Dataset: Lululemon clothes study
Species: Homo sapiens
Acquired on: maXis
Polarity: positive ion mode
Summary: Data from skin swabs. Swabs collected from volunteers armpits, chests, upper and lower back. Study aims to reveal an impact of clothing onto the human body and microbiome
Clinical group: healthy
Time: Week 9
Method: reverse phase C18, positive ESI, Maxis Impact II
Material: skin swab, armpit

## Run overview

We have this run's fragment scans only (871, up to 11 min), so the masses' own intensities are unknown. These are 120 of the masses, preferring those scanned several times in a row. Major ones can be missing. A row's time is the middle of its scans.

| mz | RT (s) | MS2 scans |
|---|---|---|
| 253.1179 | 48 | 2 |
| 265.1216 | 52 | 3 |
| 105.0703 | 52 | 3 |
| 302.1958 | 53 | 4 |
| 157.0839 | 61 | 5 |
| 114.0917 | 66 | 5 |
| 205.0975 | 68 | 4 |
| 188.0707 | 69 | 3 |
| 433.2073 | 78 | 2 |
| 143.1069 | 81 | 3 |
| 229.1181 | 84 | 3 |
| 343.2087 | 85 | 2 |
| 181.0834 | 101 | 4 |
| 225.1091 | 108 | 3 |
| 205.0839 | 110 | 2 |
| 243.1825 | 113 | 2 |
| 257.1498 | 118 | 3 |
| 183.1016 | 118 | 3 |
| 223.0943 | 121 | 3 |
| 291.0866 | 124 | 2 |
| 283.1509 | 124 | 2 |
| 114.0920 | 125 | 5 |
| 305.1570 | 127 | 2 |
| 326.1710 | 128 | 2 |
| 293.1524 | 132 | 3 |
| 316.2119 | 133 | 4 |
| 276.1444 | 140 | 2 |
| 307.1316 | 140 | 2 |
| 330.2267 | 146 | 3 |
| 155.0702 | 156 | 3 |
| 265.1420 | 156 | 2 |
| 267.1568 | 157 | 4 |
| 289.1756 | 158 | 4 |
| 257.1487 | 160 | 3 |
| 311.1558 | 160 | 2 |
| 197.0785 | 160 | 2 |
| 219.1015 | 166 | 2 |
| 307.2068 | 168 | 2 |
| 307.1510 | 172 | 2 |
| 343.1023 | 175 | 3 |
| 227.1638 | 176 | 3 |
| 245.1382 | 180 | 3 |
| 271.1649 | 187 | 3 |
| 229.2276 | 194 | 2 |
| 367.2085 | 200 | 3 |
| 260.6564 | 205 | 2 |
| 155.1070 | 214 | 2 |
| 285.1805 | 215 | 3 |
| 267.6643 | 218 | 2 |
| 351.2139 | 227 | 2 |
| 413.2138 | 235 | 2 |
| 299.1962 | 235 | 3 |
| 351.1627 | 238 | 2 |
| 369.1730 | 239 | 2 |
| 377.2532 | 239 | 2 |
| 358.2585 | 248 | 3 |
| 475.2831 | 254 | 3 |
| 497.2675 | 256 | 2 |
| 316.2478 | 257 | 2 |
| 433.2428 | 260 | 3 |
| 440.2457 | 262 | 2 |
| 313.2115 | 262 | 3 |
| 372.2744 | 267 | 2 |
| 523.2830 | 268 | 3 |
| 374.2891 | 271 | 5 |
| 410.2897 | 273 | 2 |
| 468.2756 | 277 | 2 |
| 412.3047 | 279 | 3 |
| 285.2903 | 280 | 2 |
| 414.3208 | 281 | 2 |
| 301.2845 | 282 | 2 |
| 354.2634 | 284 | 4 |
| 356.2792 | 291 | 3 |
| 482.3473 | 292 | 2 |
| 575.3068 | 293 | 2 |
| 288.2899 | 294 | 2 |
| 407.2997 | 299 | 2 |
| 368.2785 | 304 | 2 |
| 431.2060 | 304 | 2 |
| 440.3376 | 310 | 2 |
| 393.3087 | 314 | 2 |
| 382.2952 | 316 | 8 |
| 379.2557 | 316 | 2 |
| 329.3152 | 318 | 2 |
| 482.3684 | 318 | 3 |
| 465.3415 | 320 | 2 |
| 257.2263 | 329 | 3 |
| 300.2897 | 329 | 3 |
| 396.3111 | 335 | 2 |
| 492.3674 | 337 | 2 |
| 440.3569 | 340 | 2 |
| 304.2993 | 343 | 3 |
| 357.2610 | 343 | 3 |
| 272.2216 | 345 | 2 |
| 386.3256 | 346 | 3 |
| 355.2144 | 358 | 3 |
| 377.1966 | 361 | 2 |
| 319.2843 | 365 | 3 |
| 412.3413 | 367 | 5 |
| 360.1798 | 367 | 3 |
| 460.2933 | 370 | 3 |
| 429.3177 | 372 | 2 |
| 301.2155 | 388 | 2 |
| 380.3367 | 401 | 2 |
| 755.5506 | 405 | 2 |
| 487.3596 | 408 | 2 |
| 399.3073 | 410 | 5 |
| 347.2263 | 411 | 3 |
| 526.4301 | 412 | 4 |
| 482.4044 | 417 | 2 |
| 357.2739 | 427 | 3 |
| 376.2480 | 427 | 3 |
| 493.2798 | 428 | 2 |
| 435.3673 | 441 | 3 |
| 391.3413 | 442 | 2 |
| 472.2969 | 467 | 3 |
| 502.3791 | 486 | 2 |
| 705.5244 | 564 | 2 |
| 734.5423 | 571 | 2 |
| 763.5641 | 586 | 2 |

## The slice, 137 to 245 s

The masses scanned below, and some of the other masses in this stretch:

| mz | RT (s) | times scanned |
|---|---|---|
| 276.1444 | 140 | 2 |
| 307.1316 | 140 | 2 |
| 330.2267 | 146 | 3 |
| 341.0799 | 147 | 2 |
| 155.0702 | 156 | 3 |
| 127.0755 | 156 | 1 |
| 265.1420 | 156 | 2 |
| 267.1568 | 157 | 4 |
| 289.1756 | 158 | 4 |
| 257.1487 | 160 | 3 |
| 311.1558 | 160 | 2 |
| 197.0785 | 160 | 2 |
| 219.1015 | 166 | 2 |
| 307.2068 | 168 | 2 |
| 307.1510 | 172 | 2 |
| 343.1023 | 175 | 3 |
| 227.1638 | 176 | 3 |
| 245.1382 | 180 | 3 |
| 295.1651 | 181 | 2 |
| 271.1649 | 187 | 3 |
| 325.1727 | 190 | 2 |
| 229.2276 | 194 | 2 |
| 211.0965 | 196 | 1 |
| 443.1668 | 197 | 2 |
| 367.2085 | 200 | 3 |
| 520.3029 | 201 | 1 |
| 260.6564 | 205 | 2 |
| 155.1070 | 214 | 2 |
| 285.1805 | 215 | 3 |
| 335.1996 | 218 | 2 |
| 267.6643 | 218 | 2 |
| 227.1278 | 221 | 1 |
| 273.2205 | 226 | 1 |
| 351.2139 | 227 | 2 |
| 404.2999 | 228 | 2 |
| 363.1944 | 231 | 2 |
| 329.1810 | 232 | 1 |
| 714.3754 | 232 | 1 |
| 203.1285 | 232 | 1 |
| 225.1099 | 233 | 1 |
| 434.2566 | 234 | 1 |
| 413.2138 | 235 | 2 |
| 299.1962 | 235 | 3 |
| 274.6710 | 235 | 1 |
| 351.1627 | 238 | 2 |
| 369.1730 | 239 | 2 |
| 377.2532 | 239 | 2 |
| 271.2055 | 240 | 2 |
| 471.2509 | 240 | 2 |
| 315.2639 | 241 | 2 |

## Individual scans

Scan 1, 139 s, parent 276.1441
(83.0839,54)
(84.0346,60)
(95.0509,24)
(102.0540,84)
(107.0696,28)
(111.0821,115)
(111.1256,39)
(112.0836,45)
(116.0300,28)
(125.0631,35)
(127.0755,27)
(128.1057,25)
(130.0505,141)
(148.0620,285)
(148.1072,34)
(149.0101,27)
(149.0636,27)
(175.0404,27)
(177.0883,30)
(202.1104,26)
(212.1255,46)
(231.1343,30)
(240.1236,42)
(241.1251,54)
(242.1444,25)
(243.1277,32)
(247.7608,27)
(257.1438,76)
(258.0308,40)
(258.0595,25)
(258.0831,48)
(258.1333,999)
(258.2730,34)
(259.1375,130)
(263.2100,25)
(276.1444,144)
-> C12H22NO6+; most likely C12H21NO6 as [M+H]+. No structure assigned. Estimated probability 0.95. Likely class: Carboxylic acids and derivatives.
Assigned peaks:
276.1444: C12H22NO6+ (precursor)
258.1333: C12H20NO5+ (loss of H2O)
240.1236: C12H18NO4+ (loss of 2 H2O)
148.0620: C5H10NO4+
130.0505: C5H8NO3+
111.0821: C7H11O+
102.0540: C4H8NO2+
83.0839: C6H11+
Structure candidates for C12H21NO6 [M+H]+, most likely first:
0.08 CCCC(O)CCC(=O)NC(CCC(=O)O)C(=O)O (in silico)
0.08 2-(3-hydroxyheptanoylamino)pentanedioic acid, CCCCC(O)CC(=O)NC(CCC(=O)O)C(=O)O (in silico)
0.84 other

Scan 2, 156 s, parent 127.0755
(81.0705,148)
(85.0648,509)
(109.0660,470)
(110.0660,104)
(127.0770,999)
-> C7H11O2+; most likely C7H10O2 as [M+H]+. No structure assigned. Estimated probability 0.91.
Assigned peaks:
127.0770: C7H11O2+ (precursor)
109.0660: C7H9O+ (loss of H2O)
85.0648: C5H9O+ (loss of C2H2O)
81.0705: C6H9+ (loss of CH2O2)
Structure candidates for C7H10O2 [M+H]+, most likely first:
0.08 5,5-dimethyl-3-methylenedihydrofuran-2-one, C=C1CC(C)(C)OC1=O
0.05 3E-Hepten-2,5-dione, CCC(=O)C=CC(C)=O
0.04 3,4-dimethyl-5-methylideneoxolan-2-one, C=C1OC(=O)C(C)C1C
0.83 other

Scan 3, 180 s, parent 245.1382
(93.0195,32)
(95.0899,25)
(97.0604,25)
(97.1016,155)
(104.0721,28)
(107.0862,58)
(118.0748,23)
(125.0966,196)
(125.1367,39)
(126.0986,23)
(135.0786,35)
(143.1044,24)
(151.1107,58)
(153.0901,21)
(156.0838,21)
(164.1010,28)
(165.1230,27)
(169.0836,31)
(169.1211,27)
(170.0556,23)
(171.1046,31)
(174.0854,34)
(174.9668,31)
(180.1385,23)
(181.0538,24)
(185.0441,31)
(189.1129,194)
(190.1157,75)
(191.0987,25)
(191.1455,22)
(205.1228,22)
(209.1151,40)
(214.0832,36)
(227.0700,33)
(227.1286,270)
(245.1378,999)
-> Composition C12H21O5+; not identified further. Estimated probability 0.95.
Assigned peaks:
245.1378: C12H21O5+ (precursor)
227.1286: C12H19O4+ (loss of H2O)
209.1151: C12H17O3+ (loss of 2 H2O)
189.1129: C9H17O4+ (loss of C3H4O)
169.1211: C10H17O2+ (loss of C2H4O3)
153.0901: C9H13O2+ (loss of C3H8O3)
151.1107: C10H15O+ (loss of C2H6O4)
135.0786: C9H11O+
125.0966: C8H13O+
107.0862: C8H11+
97.1016: C7H13+
93.0195: C2H5O4+

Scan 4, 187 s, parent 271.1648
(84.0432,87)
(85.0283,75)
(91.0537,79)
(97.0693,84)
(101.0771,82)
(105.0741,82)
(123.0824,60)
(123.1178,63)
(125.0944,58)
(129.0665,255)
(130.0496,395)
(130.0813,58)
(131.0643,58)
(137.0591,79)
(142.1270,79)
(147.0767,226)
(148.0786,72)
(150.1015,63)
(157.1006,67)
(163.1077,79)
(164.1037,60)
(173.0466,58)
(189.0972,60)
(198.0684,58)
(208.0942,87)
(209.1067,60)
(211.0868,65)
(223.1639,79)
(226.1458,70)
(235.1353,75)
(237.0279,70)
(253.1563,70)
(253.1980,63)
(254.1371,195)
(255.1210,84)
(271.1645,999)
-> Composition C13H23N2O4+; not identified further. Estimated probability 0.95. Likely class: Carboxylic acids and derivatives.
Assigned peaks:
271.1645: C13H23N2O4+ (precursor)
254.1371: C13H20NO4+ (loss of NH3)
253.1563: C13H21N2O3+ (loss of H2O)
226.1458: C12H20NO3+ (loss of CH3NO)
163.1077: C6H15N2O3+
157.1006: C12H13+
147.0767: C5H11N2O3+
137.0591: C8H9O2+
130.0496: C5H8NO3+
129.0665: C5H9N2O2+
125.0944: C8H13O+
123.1178: C9H15+
123.0824: C8H11O+
91.0537: C7H7+
85.0283: C4H5O2+
84.0432: C4H6NO+

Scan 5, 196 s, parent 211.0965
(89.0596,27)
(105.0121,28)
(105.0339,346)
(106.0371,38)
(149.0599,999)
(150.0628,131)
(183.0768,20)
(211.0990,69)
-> [M+H]+ of C11H14O4, probably 2-(2-Hydroxyethoxy)ethyl benzoate, O=C(OCCOCCO)c1ccccc1. Estimated probability 0.76. Likely class: Benzene and substituted derivatives. This scan alone may not settle the call.
Assigned peaks:
211.0990: C11H15O4+ (precursor)
149.0599: C9H9O2+ (loss of C2H6O2)
105.0339: C7H5O+ benzoyl
Structure candidates for C11H14O4 [M+H]+, most likely first:
0.76 2-(2-Hydroxyethoxy)ethyl benzoate, O=C(OCCOCCO)c1ccccc1
0.24 other

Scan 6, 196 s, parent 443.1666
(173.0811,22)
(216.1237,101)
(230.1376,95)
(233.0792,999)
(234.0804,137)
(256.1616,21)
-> Comes out with scan 5, and together they fit one molecule, C11H14O4, as [M+H]+ there and [2M+Na]+ here. The ion is then C22H28NaO8+.

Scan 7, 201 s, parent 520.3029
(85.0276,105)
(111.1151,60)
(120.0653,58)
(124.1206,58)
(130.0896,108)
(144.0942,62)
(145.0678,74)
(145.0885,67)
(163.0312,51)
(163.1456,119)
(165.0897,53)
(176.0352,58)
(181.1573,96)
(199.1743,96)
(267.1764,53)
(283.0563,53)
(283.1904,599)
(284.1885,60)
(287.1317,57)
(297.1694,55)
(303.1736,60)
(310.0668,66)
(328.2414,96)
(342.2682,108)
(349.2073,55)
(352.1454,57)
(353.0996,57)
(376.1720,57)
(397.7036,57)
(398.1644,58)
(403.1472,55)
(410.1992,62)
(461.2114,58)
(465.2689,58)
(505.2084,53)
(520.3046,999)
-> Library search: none. No formula scored well. Fragments with one fitting formula: 120.0653 C4H10NO3+, 111.1151 C8H15+.

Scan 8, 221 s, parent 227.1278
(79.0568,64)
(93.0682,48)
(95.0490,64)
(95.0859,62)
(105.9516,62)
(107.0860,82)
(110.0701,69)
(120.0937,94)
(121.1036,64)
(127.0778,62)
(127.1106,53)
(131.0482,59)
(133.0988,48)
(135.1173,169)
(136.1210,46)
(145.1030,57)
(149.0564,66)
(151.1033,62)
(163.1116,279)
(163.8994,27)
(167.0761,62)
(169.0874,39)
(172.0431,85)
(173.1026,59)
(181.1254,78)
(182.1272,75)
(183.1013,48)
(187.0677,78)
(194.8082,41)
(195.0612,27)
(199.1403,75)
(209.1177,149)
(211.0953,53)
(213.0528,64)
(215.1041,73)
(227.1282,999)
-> Composition C12H19O4+; not identified further. Estimated probability 0.97.
Assigned peaks:
227.1282: C12H19O4+ (precursor)
211.0953: C11H15O4+ (loss of CH4)
209.1177: C12H17O3+ (loss of H2O)
183.1013: C10H15O3+ (loss of C2H4O)
169.0874: C9H13O3+ (loss of C3H6O)
163.1116: C11H15O+ (loss of CH2O2 + H2O)
145.1030: C11H13+
135.1173: C10H15+ (loss of C2H4O4)
131.0482: C9H7O+
127.1106: C8H15O+
107.0860: C8H11+
95.0859: C7H11+
95.0490: C6H7O+
93.0682: C7H9+

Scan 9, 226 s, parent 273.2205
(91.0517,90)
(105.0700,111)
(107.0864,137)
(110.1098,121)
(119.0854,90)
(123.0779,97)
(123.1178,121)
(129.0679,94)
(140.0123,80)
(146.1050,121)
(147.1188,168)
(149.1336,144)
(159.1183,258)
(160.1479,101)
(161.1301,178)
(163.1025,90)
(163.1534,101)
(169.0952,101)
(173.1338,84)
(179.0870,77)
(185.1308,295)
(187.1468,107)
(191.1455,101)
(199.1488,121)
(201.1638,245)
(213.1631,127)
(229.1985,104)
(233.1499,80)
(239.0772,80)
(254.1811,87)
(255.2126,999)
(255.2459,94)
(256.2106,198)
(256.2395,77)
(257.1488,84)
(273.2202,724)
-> Composition C19H29O+; not identified further. Estimated probability 1.00.
Assigned peaks:
273.2202: C19H29O+ (precursor)
255.2126: C19H27+ (loss of H2O)
213.1631: C16H21+ (loss of C3H8O)
201.1638: C15H21+ (loss of C4H8O)
199.1488: C15H19+ (loss of C4H10O)
187.1468: C14H19+ (loss of C5H10O)
185.1308: C14H17+ (loss of C5H12O)
173.1338: C13H17+
159.1183: C12H15+
149.1336: C11H17+
147.1188: C11H15+
123.1178: C9H15+
119.0854: C9H11+
107.0864: C8H11+
105.0700: C8H9+

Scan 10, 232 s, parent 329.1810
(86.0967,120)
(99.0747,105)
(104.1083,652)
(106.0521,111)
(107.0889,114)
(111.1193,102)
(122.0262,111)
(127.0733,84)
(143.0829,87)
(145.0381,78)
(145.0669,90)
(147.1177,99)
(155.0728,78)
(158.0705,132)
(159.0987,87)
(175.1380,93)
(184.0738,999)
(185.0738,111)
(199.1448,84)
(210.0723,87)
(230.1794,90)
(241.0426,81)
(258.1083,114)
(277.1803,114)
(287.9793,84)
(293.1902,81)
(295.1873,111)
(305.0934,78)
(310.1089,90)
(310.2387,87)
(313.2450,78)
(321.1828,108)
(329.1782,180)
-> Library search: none. No formula scored well. Fragments with one fitting formula: 104.1083 C5H14NO+, 86.0967 C5H12N+.

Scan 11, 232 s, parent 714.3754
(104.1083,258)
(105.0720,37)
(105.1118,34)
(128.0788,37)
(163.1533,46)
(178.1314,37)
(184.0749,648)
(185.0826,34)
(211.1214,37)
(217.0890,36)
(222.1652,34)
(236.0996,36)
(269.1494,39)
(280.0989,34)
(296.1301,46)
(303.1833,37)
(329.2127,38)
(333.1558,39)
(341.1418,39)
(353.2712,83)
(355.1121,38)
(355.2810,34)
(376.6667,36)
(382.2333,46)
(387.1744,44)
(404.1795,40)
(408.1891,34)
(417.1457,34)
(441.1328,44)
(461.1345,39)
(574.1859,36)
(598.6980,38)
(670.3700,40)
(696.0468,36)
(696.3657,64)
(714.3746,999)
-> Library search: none. Formula candidates: C41H52N3O8+, score 0.09. Fragments with one fitting formula: 104.1083 C5H14NO+.

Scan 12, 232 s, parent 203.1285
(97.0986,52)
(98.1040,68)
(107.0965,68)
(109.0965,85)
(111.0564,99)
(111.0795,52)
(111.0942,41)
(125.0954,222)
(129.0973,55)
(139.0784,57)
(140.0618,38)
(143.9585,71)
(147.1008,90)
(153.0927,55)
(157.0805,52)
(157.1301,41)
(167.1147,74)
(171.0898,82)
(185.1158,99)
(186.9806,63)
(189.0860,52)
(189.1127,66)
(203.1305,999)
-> Composition C10H19O4+; not identified further. This scan alone may not settle the call.

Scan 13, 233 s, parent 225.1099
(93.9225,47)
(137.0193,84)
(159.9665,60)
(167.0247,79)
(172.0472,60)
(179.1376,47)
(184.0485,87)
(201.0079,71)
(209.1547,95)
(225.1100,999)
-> Ion formula probably C10H18NaO4+. This ion alone may not settle the call.

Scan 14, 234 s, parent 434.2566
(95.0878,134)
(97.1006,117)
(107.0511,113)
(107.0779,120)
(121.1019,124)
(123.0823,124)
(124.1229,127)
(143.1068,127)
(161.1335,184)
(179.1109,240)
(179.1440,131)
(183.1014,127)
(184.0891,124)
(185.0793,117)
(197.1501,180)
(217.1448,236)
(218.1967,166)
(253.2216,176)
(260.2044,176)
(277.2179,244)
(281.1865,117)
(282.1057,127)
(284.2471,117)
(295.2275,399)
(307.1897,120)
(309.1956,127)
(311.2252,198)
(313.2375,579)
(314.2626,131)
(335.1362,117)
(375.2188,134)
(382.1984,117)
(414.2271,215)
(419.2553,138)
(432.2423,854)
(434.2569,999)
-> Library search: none. No formula scored well. Fragments with one fitting formula: 123.0823 C8H11O+, 121.1019 C9H13+, 97.1006 C7H13+.

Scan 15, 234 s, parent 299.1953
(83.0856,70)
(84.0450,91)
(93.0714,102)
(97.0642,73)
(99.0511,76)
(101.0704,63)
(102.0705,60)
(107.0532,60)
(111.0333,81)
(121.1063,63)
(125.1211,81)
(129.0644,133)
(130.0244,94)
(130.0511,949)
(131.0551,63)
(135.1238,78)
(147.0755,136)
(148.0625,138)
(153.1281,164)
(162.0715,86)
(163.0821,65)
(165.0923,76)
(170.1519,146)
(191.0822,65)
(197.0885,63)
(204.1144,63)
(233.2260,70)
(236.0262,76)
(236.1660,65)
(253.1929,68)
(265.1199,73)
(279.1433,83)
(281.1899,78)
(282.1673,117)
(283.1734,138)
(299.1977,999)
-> C15H27N2O4+; most likely C15H26N2O4 as [M+H]+. No structure assigned. Estimated probability 0.75. Likely class: Carboxylic acids and derivatives.
Assigned peaks:
299.1977: C15H27N2O4+ (precursor)
282.1673: C15H24NO4+ (loss of NH3)
253.1929: C14H25N2O2+ (loss of CH2O2)
236.1660: C14H22NO2+ (loss of CH5NO2)
165.0923: C10H13O2+
153.1281: C10H17O+
147.0755: C5H11N2O3+
130.0511: C5H8NO3+
129.0644: C5H9N2O2+
101.0704: C4H9N2O+
97.0642: C6H9O+
93.0714: C7H9+
84.0450: C4H6NO+
83.0856: C6H11+

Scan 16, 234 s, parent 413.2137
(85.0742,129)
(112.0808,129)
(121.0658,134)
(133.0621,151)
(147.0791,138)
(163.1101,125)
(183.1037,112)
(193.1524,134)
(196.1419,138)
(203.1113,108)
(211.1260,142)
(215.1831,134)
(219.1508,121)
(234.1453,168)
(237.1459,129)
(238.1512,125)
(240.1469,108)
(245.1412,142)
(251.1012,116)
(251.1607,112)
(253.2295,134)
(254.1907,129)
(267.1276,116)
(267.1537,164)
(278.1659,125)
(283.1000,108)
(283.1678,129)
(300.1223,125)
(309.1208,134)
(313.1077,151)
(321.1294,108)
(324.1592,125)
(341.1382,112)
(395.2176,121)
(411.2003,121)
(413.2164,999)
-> [M+Na]+ of C20H32F2O5; a weak lead is Lubiprostone, CCCCC(F)(F)C1(O)CCC2C(CC(=O)C2CCCCCCC(=O)O)O1 or something close to it. This ion alone may not settle the call. Estimated probability 0.56.
Assigned peaks:
267.1537: C14H22F2NaO+
245.1412: C12H21O5+
215.1831: C13H24FO+
133.0621: C7H10NaO+

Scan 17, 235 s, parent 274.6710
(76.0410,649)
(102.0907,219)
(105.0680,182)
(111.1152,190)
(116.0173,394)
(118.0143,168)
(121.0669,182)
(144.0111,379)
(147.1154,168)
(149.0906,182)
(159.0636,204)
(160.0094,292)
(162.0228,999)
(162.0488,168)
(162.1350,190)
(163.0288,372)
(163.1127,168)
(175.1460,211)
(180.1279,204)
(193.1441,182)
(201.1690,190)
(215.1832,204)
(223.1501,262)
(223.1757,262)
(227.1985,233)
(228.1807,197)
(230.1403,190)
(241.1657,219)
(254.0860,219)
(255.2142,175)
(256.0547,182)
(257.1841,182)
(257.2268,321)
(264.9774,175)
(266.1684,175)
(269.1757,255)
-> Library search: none. No formula scored well.

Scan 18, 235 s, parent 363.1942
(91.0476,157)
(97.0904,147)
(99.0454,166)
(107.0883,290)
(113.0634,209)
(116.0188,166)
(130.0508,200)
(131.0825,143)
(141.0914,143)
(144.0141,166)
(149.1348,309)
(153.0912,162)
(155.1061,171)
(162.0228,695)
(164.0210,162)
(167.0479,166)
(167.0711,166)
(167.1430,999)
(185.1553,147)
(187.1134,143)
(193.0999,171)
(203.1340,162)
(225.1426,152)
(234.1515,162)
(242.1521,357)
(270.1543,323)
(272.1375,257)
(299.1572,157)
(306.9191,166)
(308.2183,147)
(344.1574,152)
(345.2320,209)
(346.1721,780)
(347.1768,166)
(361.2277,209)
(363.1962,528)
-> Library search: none. No formula scored well. Losses from the precursor: C5H7NO3 to 234.1515.

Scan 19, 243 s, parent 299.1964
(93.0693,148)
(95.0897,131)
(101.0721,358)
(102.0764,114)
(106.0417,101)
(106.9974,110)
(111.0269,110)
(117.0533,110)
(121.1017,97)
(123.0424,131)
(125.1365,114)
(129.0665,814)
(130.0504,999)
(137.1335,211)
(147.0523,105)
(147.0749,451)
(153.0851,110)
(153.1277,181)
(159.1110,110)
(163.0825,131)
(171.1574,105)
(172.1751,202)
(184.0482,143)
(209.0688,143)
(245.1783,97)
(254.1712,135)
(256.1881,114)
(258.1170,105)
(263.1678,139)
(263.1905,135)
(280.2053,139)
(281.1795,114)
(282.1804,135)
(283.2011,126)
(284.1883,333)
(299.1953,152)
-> Composition C15H27N2O4+; not identified further. Estimated probability 0.92. Likely class: Carboxylic acids and derivatives.
Assigned peaks:
299.1953: C15H27N2O4+ (precursor)
256.1881: C14H26NO3+ (loss of HNCO)
159.1110: C7H15N2O2+
153.1277: C10H17O+
147.0749: C5H11N2O3+
137.1335: C10H17+
130.0504: C5H8NO3+
129.0665: C5H9N2O2+
123.0424: C7H7O2+
121.1017: C9H13+
117.0533: C5H9O3+
101.0721: C4H9N2O+
93.0693: C7H9+

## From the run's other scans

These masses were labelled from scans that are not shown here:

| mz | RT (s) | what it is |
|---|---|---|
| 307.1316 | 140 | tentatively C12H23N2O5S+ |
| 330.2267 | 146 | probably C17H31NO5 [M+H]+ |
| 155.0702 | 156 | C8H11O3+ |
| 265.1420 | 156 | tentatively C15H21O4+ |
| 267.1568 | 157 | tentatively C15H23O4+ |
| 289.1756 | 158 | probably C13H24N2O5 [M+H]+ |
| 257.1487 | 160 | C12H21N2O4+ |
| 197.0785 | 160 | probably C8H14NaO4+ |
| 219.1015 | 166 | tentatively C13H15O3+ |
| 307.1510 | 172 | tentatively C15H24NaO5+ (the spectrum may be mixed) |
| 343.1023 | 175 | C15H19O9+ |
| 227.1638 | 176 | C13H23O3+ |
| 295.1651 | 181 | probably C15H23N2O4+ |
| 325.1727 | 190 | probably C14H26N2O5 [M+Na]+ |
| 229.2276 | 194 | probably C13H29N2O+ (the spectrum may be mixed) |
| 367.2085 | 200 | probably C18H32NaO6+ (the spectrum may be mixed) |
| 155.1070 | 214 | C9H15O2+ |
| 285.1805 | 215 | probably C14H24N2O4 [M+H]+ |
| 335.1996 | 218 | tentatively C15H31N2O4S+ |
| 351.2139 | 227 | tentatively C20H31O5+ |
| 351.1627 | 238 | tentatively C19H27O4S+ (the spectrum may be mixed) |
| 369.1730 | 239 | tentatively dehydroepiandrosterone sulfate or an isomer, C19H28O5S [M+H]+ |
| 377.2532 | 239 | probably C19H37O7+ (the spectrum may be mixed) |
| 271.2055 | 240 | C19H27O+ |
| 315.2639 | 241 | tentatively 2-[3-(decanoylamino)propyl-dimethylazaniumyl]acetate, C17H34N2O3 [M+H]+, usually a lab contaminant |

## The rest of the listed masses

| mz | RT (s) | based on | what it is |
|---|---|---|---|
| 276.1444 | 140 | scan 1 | probably C12H21NO6 [M+H]+ |
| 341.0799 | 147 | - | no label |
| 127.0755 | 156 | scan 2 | probably C7H10O2 [M+H]+ |
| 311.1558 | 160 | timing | probably [M+Na]+ of the molecule that gives 289.1756 (C13H24N2O5) |
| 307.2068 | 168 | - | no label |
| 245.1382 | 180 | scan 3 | C12H21O5+ |
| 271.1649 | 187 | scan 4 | C13H23N2O4+ |
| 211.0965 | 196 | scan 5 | likely 2-(2-Hydroxyethoxy)ethyl benzoate, C11H14O4 [M+H]+, usually a lab contaminant |
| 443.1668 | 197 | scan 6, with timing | probably [2M+Na]+ of the molecule that gives 211.0965 (likely 2-(2-Hydroxyethoxy)ethyl benzoate), usually a lab contaminant |
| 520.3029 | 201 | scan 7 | no label |
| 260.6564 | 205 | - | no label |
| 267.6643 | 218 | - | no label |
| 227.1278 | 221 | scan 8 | C12H19O4+ |
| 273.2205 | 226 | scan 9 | C19H29O+ |
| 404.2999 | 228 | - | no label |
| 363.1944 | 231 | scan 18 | no label |
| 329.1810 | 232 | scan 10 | no label |
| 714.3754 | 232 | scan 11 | no label |
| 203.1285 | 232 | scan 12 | probably C10H19O4+ |
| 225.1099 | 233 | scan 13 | tentatively C10H18NaO4+ |
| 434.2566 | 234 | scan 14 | no label |
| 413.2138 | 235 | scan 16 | tentatively Lubiprostone or an isomer, C20H32F2O5 [M+Na]+ |
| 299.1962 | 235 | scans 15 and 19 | probably C15H26N2O4 [M+H]+ |
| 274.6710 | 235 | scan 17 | no label |
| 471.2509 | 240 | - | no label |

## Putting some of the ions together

- At 158 s, 2 masses probably come from one molecule, C13H24N2O5: 289.1756 [M+H]+ and 311.1558 [M+Na]+.
- At 196 s, 2 masses probably come from one molecule, likely 2-(2-Hydroxyethoxy)ethyl benzoate (C11H14O4), usually a lab contaminant: 211.0965 [M+H]+ and 443.1668 [2M+Na]+.